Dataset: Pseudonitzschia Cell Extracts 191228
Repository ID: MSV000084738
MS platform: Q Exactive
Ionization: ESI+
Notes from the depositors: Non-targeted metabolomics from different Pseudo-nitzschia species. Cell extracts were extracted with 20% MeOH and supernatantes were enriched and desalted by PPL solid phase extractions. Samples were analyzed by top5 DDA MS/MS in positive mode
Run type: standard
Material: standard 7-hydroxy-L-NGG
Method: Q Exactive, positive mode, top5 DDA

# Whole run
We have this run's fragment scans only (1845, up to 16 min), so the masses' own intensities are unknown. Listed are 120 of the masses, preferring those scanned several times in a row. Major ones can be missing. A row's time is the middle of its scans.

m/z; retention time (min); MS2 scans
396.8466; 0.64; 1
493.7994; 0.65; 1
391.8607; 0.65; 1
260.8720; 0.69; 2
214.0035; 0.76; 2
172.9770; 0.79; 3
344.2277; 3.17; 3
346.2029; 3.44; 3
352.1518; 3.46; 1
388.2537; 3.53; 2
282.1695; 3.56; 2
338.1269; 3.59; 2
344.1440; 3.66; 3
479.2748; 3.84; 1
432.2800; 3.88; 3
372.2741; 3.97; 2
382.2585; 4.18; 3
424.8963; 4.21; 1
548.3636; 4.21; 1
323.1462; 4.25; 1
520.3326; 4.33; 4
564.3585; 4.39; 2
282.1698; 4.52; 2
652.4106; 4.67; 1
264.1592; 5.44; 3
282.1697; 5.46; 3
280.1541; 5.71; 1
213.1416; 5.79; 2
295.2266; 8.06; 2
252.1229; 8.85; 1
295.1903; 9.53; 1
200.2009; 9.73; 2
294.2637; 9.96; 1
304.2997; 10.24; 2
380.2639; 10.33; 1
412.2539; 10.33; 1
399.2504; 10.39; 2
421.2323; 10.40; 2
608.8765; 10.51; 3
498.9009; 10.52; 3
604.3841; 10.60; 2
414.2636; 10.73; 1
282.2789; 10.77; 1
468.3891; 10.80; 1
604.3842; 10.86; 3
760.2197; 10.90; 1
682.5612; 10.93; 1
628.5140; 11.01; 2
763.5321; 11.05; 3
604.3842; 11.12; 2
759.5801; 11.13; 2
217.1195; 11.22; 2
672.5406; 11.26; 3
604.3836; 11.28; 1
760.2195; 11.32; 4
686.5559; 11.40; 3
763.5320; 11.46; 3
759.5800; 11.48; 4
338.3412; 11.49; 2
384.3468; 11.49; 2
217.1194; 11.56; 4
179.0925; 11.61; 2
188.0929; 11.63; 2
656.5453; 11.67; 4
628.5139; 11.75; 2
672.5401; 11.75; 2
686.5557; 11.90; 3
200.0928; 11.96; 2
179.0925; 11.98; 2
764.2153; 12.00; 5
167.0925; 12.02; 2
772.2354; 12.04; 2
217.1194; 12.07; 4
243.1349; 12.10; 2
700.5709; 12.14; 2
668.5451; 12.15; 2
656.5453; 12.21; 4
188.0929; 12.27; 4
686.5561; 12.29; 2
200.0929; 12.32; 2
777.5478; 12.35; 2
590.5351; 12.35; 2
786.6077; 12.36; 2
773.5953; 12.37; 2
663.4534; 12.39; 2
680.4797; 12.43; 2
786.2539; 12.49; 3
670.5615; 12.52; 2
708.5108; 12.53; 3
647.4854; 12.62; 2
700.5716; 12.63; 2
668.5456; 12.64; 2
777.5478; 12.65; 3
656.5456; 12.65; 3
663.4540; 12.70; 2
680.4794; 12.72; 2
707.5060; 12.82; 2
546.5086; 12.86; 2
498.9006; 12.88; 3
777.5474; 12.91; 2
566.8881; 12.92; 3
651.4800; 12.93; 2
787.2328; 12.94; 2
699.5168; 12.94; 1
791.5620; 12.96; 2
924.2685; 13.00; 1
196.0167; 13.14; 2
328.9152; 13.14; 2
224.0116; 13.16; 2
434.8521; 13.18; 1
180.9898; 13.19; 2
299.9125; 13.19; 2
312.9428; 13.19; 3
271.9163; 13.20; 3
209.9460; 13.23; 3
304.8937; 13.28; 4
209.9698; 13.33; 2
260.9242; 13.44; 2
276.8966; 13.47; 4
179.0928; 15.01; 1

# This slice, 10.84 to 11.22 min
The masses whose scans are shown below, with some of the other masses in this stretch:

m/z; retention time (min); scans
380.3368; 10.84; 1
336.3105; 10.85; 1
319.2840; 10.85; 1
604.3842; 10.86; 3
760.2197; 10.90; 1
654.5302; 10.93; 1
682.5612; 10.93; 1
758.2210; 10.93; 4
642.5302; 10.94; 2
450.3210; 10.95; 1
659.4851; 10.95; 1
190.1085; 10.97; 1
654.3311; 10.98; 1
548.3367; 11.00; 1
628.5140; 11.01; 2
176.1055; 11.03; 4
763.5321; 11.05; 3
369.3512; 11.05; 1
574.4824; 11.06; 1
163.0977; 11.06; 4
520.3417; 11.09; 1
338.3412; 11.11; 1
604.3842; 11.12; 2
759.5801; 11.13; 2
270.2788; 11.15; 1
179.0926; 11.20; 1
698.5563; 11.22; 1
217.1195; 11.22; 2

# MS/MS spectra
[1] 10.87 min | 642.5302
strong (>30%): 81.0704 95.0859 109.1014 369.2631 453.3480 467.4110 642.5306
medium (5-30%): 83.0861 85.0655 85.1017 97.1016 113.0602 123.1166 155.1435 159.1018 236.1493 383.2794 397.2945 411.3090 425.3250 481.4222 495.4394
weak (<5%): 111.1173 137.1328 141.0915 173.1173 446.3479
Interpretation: Level 3: DGTS 27:0 | C37H71NO7 | [M+H]+.
Assigned peaks:
81.0704 C6H9+
83.0861 C6H11+
85.0655 C5H9O+
85.1017 C6H13+
95.0859 C7H11+
97.1016 C7H13+
109.1014 C8H13+
111.1173 C8H15+
113.0602 C6H9O2+
123.1166 C9H15+
137.1328 C10H17+
141.0915 C8H13O2+
155.1435 C10H19O+
159.1018 C8H15O3+
173.1173 C9H17O3+
236.1493 C10H22NO5+
383.2794 C22H39O5+
446.3479 C24H48NO6+
467.4110 C29H55O4+
642.5306 C37H72NO7+ (precursor)

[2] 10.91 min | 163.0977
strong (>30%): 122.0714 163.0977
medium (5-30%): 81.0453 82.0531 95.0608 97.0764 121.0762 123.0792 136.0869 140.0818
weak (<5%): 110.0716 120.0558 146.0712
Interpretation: Composition C8H11N4+; not identified further.
Assigned peaks:
81.0453 C4H5N2+ loss of C4H6N2
95.0608 C5H7N2+ loss of C3H4N2
97.0764 C5H9N2+ loss of C3H2N2
110.0716 C5H8N3+ loss of C3H3N
120.0558 C6H6N3+ loss of C2H5N
121.0762 C7H9N2+ loss of CH2N2
122.0714 C6H8N3+ loss of C2H3N
123.0792 C6H9N3+•
136.0869 C7H10N3+ loss of HCN
146.0712 C8H8N3+ loss of NH3
163.0977 C8H11N4+ (precursor)

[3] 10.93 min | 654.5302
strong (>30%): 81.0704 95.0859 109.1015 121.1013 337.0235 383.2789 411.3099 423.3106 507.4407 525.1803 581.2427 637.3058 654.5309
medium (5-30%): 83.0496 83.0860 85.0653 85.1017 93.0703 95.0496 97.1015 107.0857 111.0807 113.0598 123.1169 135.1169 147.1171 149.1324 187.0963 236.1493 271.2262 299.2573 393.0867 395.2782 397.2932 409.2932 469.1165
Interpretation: Tentative composition C38H72NO7+.
Assigned peaks:
81.0704 C6H9+
83.0496 C5H7O+
83.0860 C6H11+
85.0653 C5H9O+
85.1017 C6H13+
93.0703 C7H9+
95.0496 C6H7O+
95.0859 C7H11+
97.1015 C7H13+
107.0857 C8H11+
109.1015 C8H13+
111.0807 C7H11O+
113.0598 C6H9O2+
121.1013 C9H13+
123.1169 C9H15+
135.1169 C10H15+
147.1171 C11H15+
149.1324 C11H17+
187.0963 C9H15O4+
236.1493 C10H22NO5+
423.3106 C25H43O5+
507.4407 C32H59O4+
654.5309 C38H72NO7+ (precursor)

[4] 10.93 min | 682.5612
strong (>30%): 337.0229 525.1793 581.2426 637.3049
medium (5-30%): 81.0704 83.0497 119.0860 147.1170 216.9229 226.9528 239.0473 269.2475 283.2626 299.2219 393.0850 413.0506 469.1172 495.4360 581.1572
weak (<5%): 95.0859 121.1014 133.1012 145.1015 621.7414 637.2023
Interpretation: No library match. Formula: undetermined.

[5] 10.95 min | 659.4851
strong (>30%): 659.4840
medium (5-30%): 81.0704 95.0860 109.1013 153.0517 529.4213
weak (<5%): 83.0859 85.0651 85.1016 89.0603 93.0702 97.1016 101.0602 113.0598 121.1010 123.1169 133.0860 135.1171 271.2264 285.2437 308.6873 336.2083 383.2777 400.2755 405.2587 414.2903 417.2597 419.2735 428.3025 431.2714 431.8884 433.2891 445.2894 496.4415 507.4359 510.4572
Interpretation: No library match. Formula: undetermined.

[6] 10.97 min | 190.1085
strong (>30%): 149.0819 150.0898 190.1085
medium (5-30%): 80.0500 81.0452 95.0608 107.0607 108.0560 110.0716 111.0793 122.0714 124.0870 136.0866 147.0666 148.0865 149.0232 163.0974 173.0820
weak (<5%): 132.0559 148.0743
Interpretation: Composition C9H12N5+; not identified further.
Assigned peaks:
80.0500 C5H6N+
81.0452 C4H5N2+
95.0608 C5H7N2+ loss of C4H5N3
107.0607 C6H7N2+ loss of C3H5N3
108.0560 C5H6N3+ loss of C4H6N2
110.0716 C5H8N3+ loss of C4H4N2
122.0714 C6H8N3+ loss of C3H4N2
124.0870 C6H10N3+ loss of C3H2N2
132.0559 C7H6N3+ loss of C2H6N2
136.0866 C7H10N3+ loss of C2H2N2
147.0666 C7H7N4+ loss of C2H5N
148.0865 C8H10N3+ loss of CH2N2
149.0819 C7H9N4+ loss of C2H3N
150.0898 C7H10N4+•
163.0974 C8H11N4+ loss of HCN
173.0820 C9H9N4+ loss of NH3
190.1085 C9H12N5+ (precursor)

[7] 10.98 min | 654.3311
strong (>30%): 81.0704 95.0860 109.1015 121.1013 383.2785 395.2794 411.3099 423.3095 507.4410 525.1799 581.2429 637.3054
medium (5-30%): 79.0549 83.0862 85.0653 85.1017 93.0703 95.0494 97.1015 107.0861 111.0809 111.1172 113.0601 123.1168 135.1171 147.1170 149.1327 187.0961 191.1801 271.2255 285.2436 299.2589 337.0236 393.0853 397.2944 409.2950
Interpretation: Tentative composition C33H54NO8P2+. A better scan would help confirm this.
Assigned peaks:
79.0549 C6H7+
81.0704 C6H9+
83.0862 C6H11+
85.0653 C5H9O+
85.1017 C6H13+
93.0703 C7H9+
95.0494 C6H7O+
95.0860 C7H11+
97.1015 C7H13+
107.0861 C8H11+
109.1015 C8H13+
111.0809 C7H11O+
111.1172 C8H15+
113.0601 C6H9O2+
121.1013 C9H13+
123.1168 C9H15+
135.1171 C10H15+
147.1170 C11H15+
149.1327 C11H17+
187.0961 C9H15O4+
191.1801 C14H23+
285.2436 C17H33O3+
299.2589 C18H35O3+
337.0236 C11H15O8P2+
395.2794 C23H39O5+
409.2950 C24H41O5+
581.2429 C29H43O8P2+ loss of C4H11N
637.3054 C33H51O8P2+ loss of NH3

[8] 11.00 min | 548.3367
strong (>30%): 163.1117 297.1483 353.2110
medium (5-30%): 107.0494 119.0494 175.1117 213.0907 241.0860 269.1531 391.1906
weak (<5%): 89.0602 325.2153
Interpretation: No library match. Formula: undetermined.

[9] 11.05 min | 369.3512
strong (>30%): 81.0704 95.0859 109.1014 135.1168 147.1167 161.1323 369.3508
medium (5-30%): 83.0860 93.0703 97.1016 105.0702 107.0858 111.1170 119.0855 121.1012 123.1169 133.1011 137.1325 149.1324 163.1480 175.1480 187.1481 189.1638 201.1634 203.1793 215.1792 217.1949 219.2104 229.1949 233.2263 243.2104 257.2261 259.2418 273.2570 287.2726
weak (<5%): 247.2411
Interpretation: Tentatively Cholesterol, CC(C)CCCC(C)C1CCC2C3CC=C4CC(O)CCC4(C)C3CCC12C (C27H46O, [M+H-H2O]+). Likely class: Steroids and steroid derivatives.
Assigned peaks:
81.0704 C6H9+
83.0860 C6H11+
93.0703 C7H9+
95.0859 C7H11+
97.1016 C7H13+
105.0702 C8H9+
107.0858 C8H11+
109.1014 C8H13+
111.1170 C8H15+
119.0855 C9H11+
121.1012 C9H13+
123.1169 C9H15+
133.1011 C10H13+
135.1168 C10H15+
137.1325 C10H17+
147.1167 C11H15+
149.1324 C11H17+
161.1323 C12H17+
163.1480 C12H19+
175.1480 C13H19+
187.1481 C14H19+
189.1638 C14H21+
201.1634 C15H21+
203.1793 C15H23+
215.1792 C16H23+
217.1949 C16H25+
219.2104 C16H27+
229.1949 C17H25+
233.2263 C17H29+
243.2104 C18H27+
257.2261 C19H29+
259.2418 C19H31+
369.3508 C27H45+ (precursor)
Candidates for C27H46O [M+H-H2O]+, with the chance of each:
Cholesterol, CC(C)CCCC(C)C1CCC2C3CC=C4CC(O)CCC4(C)C3CCC12C, p=60%
none of these, p=40%

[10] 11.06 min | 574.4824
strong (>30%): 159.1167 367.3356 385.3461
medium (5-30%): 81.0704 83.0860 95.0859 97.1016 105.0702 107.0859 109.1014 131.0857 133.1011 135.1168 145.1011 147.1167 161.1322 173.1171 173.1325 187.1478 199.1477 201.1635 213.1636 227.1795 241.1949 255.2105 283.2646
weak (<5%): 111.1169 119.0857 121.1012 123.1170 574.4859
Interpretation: Ion C36H64NO4+, likely [M+NH4]+ of C36H60O4; structure open.

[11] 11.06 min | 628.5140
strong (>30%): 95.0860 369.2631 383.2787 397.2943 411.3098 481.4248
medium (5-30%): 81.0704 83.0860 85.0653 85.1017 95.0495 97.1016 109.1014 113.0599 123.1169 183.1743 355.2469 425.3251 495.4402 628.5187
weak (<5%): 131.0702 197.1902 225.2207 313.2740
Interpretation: Tentative composition C36H70NO7+.

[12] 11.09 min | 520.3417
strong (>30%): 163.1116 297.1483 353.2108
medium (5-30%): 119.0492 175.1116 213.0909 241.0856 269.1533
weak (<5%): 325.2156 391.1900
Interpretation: Ion C33H46NO4+, likely [M+NH4]+ of C33H42O4; structure open.

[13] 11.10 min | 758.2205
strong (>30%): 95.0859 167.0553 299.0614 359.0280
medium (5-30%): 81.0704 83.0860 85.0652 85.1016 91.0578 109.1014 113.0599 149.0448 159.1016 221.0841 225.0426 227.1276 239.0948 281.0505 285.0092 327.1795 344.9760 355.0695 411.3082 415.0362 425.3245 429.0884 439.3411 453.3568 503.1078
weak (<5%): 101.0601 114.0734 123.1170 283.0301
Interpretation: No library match. Formula: undetermined.

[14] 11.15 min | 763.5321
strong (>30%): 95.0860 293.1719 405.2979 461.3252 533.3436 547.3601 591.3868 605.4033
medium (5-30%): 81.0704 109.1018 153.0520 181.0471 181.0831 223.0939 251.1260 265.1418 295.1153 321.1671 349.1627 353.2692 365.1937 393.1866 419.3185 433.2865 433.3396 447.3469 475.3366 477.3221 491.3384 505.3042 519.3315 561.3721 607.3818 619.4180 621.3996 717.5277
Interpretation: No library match. Formula: undetermined. Losses from the precursor: CH2O2 to 717.5277.

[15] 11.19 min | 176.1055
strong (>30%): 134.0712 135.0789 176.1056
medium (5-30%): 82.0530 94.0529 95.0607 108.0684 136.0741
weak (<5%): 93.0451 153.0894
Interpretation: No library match. Formula: undetermined.

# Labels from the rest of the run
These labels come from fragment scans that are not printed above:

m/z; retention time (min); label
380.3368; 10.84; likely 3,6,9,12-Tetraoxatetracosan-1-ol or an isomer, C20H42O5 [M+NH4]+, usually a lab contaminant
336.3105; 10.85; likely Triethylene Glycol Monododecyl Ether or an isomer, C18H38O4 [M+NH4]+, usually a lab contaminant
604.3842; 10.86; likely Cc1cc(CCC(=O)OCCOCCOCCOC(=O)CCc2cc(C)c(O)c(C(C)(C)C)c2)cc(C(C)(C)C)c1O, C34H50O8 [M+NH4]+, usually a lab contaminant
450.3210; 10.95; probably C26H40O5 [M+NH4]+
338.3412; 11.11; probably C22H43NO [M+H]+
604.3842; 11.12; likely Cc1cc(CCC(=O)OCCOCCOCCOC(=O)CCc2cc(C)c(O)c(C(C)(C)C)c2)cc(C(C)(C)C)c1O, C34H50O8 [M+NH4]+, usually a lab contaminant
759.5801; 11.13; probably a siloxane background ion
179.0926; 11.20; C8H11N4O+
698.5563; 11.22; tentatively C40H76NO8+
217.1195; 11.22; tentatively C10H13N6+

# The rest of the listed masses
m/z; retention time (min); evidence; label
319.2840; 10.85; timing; probably [M+H]+ of the molecule that gives 336.3105 (likely Triethylene Glycol Monododecyl Ether or an isomer), usually a lab contaminant
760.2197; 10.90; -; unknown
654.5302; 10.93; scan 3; tentatively C38H72NO7+
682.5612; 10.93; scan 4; unknown
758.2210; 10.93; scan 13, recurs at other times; unknown (perhaps background, or a peak's tail)
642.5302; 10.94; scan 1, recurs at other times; DGTS 27:0, C37H71NO7 [M+H]+ (perhaps background, or a peak's tail)
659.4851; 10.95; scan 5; unknown
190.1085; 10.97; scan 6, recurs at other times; C9H12N5+ (perhaps background, or a peak's tail)
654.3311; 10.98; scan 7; tentatively C33H54NO8P2+
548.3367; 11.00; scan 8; unknown
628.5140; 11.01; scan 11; tentatively C36H70NO7+
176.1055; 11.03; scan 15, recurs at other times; unknown (perhaps background, or a peak's tail)
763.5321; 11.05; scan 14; unknown
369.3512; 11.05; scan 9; tentatively Cholesterol, C27H46O [M+H-H2O]+
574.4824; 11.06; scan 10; probably C36H60O4 [M+NH4]+
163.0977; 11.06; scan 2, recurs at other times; C8H11N4+ (perhaps background, or a peak's tail)
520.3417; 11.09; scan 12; probably C33H42O4 [M+NH4]+
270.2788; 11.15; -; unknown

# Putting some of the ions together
- At 10.85 min, 2 masses probably come from one molecule, likely Triethylene Glycol Monododecyl Ether or an isomer (C18H38O4), usually a lab contaminant: 336.3105 [M+NH4]+ and 319.2840 [M+H]+.